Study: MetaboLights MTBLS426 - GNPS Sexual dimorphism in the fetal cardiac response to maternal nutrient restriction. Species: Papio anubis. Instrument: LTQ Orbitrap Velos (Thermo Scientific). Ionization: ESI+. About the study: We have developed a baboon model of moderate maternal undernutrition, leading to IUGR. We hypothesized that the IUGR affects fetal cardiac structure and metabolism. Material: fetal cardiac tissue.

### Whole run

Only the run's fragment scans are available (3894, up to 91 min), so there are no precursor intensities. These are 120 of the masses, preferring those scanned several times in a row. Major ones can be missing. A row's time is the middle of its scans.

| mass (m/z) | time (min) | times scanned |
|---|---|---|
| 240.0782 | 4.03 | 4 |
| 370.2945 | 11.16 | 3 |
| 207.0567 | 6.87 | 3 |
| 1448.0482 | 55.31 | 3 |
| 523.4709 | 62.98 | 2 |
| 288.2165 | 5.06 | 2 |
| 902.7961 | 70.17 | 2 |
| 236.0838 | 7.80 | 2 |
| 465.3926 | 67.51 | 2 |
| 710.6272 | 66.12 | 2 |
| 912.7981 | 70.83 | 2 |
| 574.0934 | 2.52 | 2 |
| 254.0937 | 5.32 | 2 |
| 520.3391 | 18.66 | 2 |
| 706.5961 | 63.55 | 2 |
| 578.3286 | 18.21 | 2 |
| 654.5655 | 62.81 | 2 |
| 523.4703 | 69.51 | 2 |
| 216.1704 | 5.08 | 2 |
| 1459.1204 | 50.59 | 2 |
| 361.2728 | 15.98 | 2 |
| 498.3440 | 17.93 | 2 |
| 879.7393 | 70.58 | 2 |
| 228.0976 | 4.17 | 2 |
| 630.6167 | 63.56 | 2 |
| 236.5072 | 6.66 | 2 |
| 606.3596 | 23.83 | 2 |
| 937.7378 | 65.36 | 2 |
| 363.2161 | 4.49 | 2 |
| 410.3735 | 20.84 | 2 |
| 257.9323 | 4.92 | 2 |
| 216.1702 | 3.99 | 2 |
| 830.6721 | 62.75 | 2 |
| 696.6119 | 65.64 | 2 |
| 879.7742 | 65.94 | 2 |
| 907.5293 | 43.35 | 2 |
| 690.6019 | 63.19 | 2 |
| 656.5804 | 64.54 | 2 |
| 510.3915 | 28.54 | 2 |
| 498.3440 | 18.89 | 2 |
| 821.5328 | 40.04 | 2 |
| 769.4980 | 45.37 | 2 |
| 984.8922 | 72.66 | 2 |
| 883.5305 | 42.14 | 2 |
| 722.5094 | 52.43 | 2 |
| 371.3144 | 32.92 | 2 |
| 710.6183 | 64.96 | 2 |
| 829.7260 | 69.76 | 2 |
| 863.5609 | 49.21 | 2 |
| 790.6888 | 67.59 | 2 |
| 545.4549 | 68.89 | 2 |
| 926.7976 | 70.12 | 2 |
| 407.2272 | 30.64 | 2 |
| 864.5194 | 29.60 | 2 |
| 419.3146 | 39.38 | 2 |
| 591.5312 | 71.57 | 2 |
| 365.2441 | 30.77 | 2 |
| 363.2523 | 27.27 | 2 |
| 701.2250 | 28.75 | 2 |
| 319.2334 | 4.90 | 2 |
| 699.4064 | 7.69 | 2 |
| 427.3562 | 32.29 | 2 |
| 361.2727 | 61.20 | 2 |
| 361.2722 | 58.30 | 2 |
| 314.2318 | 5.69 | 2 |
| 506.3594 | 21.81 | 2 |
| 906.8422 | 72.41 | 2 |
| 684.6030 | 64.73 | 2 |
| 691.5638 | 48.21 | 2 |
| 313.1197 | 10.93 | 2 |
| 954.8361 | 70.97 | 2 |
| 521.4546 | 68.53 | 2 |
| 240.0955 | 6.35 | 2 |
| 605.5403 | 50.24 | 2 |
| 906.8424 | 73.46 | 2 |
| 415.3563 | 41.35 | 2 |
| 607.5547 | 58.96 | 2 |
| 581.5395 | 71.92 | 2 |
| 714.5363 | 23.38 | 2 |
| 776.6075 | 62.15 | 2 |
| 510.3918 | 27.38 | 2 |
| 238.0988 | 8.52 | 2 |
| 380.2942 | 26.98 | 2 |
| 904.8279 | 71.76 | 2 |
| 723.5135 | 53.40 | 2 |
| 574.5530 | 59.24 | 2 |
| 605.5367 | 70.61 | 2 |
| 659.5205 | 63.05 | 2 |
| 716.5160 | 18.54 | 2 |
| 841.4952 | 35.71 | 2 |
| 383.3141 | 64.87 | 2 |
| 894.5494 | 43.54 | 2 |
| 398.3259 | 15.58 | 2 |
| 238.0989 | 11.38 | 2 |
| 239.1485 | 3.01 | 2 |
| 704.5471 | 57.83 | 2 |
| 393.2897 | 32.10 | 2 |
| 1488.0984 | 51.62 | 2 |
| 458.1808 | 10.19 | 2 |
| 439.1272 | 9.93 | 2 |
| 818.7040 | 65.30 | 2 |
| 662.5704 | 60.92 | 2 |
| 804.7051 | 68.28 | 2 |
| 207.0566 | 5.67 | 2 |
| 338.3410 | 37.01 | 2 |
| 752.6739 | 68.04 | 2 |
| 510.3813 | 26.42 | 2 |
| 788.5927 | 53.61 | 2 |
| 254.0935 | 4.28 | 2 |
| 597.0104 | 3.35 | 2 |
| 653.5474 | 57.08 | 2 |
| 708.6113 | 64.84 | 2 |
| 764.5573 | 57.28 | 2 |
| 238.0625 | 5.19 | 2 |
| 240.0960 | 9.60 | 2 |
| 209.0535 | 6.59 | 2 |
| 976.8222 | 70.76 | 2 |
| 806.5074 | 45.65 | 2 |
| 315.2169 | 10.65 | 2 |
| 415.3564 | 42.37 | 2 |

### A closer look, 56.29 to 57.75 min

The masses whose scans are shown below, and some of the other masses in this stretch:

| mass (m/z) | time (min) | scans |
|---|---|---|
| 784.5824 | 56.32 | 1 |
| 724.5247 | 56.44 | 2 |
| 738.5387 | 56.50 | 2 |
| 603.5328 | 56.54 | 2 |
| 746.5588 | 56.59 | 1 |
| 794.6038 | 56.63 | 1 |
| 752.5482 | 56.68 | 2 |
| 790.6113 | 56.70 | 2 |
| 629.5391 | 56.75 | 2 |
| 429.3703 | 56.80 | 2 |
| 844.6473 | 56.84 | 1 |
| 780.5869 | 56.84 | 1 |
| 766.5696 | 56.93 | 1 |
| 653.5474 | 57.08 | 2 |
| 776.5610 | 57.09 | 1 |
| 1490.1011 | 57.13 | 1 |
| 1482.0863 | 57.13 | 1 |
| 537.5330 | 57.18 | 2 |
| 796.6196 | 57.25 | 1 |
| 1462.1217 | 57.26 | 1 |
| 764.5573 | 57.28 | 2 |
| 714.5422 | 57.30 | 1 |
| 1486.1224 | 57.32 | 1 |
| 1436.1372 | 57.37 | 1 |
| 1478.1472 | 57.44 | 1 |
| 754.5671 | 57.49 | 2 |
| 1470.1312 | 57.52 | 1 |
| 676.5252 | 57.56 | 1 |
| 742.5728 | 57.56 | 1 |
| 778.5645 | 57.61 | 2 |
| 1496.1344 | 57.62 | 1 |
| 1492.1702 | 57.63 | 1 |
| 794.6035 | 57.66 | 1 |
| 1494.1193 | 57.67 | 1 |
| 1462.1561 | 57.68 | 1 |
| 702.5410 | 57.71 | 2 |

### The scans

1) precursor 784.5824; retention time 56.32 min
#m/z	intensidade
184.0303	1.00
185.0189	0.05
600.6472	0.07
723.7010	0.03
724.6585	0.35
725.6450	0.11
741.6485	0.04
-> Tentatively the lipid PC 36:3 (C44H82NO8P, [M+H]+). This scan alone may not settle the call. Confidence 0.66.

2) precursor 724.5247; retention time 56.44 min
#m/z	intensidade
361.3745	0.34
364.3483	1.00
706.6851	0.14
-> Composition C41H75NO7P+; not identified further. This scan alone may not settle the call. Much of the strong signal is not assigned to this ion.

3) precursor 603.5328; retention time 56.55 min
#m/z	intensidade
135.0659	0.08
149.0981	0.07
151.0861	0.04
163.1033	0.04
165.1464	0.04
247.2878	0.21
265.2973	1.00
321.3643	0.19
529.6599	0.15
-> Tentative composition C39H71O4+. Much of the strong signal is not assigned to this ion.

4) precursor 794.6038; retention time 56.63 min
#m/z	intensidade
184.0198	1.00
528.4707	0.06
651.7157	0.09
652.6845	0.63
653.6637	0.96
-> Tentative composition C46H85NO7P+. Much of the strong signal is not assigned to this ion.

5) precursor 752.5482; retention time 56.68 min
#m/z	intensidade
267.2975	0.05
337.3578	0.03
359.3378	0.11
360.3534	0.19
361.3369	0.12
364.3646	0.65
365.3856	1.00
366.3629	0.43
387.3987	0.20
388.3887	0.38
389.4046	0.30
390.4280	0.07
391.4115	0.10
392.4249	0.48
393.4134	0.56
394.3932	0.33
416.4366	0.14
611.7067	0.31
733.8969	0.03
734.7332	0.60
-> Composition C43H77NO7P+; not identified further. What was isolated is the M+2 isotope of that ion.

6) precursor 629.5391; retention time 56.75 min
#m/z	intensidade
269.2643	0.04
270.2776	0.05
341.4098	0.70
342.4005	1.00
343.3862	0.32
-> Tentative composition C41H71O4+. What was isolated is the M+2 isotope of that ion.

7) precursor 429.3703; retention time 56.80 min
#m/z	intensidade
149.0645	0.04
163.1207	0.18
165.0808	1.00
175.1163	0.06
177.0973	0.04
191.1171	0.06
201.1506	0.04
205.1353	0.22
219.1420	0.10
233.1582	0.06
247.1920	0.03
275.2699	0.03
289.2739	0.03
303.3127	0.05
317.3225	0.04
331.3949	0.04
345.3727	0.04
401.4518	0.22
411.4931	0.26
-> Tentative composition C29H49O2+. This scan alone may not settle the call. Much of the strong signal is not assigned to this ion.

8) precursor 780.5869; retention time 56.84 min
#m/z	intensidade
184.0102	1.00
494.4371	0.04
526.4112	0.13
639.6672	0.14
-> Tentative composition C45H83NO7P+. Much of the strong signal is not assigned to this ion.

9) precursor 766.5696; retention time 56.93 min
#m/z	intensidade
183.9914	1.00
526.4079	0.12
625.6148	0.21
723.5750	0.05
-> Tentatively the lipid PC 36:3 (C44H82NO8P, [M+H-H2O]+). This scan alone may not settle the call. Confidence 0.67.
Peaks: 183.9914: C7H5O4P+•

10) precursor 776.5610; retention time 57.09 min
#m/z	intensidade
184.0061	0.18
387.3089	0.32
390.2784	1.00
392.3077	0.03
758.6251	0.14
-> Tentative composition C45H79NO7P+. This scan alone may not settle the call. Confidence 0.80.
Peaks: 390.2784: C27H36NO+

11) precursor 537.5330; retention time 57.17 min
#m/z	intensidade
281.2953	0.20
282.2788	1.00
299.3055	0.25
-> Likely N-[2-(hexadecanoylamino)ethyl]hexadecanamide, CCCCCCCCCCCCCCCC(=O)NCCNC(=O)CCCCCCCCCCCCCCC or a close isomer (C34H68N2O2, [M+H]+). Confidence 0.73. Class: Fatty Acyls.
Peaks: 299.3055: C18H39N2O+ | 282.2788: C18H36NO+ | 281.2953: C18H37N2+

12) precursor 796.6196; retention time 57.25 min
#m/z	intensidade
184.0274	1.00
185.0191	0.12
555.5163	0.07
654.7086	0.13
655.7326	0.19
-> Tentative composition C46H87NO7P+. Confidence 0.72.
Peaks: 184.0274: C8H9O3P+•

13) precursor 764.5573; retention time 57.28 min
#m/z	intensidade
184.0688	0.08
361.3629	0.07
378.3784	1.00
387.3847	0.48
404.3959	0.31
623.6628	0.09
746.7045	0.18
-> Tentative composition C44H79NO7P+. Much of the strong signal is not assigned to this ion.

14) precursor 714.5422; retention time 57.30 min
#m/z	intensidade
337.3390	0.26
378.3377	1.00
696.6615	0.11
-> Composition C40H77NO7P+; not identified further. Confidence 0.97. Class: Glycerophospholipids. This scan alone may not settle the call.
Peaks: 378.3377: C24H44NO2+

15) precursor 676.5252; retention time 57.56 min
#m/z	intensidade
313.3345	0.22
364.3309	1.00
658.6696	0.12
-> Composition C37H75NO7P+; not identified further. This scan alone may not settle the call.

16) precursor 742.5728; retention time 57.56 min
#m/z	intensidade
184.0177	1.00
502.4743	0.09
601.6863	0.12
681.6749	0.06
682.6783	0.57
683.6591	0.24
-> Tentative composition C42H81NO7P+. This scan alone may not settle the call. Much of the strong signal is not assigned to this ion.

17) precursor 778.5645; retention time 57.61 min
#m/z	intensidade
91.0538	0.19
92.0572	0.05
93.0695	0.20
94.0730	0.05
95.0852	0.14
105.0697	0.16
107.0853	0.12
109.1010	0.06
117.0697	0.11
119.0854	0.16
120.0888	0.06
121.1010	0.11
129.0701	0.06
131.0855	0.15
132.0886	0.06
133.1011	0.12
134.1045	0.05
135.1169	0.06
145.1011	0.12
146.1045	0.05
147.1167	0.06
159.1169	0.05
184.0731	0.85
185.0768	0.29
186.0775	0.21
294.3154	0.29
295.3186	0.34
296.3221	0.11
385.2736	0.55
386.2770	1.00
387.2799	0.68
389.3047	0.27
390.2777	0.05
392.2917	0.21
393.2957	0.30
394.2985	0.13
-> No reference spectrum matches. No confident formula. Low-mass fragments fit 159.1169 C12H15+, 147.1167 C11H15+, 145.1011 C11H13+, 135.1169 C10H15+, 133.1011 C10H13+, 131.0855 C10H11+, 129.0701 C10H9+, 121.1010 C9H13+, 119.0854 C9H11+, 117.0697 C9H9+, 109.1010 C8H13+, 107.0853 C8H11+, 105.0697 C8H9+, 95.0852 C7H11+, 93.0695 C7H9+, 91.0538 C7H7+. Often a marker: 91.0538 (benzyl or tropylium); isomers are possible.

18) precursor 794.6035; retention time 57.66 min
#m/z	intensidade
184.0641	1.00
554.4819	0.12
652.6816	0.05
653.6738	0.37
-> Likely the lipid PC 38:3 (C46H86NO8P, [M+H-H2O]+). Confidence 0.75.

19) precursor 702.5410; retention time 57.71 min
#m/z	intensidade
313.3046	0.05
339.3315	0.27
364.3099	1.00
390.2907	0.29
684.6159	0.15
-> Composition C39H77NO7P+; not identified further. Confidence 0.97. Class: Glycerophospholipids. This scan alone may not settle the call.

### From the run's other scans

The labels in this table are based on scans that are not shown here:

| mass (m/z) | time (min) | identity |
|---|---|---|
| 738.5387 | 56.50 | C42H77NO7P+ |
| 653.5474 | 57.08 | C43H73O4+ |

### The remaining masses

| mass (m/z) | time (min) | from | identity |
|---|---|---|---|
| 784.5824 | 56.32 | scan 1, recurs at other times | tentatively PC 36:3, C44H82NO8P [M+H]+ (perhaps background, or a peak's tail) |
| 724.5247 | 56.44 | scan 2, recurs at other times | probably C41H75NO7P+ (the spectrum may be mixed) (perhaps background, or a peak's tail) |
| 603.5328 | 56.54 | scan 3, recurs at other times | tentatively C39H71O4+ (the spectrum may be mixed) (perhaps background, or a peak's tail) |
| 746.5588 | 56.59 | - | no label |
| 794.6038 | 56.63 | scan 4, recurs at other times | tentatively C46H85NO7P+ (the spectrum may be mixed) (perhaps background, or a peak's tail) |
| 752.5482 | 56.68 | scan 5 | perhaps an isotope peak of C43H77NO7P+ |
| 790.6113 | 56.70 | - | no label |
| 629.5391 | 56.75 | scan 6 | perhaps an isotope peak of C41H71O4+ |
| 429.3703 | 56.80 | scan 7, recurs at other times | tentatively C29H49O2+ (the spectrum may be mixed) (perhaps background, or a peak's tail) |
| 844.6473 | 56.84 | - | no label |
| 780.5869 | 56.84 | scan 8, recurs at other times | tentatively C45H83NO7P+ (the spectrum may be mixed) (perhaps background, or a peak's tail) |
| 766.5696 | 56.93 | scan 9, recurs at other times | tentatively PC 36:3, C44H82NO8P [M+H-H2O]+ (perhaps background, or a peak's tail) |
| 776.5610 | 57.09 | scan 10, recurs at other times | tentatively C45H79NO7P+ (perhaps background, or a peak's tail) |
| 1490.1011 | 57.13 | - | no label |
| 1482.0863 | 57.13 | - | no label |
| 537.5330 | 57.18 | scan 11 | likely N-[2-(hexadecanoylamino)ethyl]hexadecanamide or an isomer, C34H68N2O2 [M+H]+, usually a lab contaminant |
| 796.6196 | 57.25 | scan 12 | tentatively C46H87NO7P+ |
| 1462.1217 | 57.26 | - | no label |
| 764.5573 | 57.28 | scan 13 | tentatively C44H79NO7P+ (the spectrum may be mixed) |
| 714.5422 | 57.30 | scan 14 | probably C40H77NO7P+ |
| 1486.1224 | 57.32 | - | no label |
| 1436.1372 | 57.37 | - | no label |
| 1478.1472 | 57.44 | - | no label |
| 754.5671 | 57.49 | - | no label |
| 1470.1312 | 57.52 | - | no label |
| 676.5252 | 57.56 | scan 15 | probably C37H75NO7P+ |
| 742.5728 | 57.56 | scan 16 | tentatively C42H81NO7P+ (the spectrum may be mixed) |
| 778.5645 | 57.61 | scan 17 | no label |
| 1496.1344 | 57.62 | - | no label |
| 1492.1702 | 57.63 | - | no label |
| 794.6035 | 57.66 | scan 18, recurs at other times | likely PC 38:3, C46H86NO8P [M+H-H2O]+ (perhaps background, or a peak's tail) |
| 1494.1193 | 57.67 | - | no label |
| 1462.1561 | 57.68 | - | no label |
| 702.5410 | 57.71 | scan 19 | probably C39H77NO7P+ |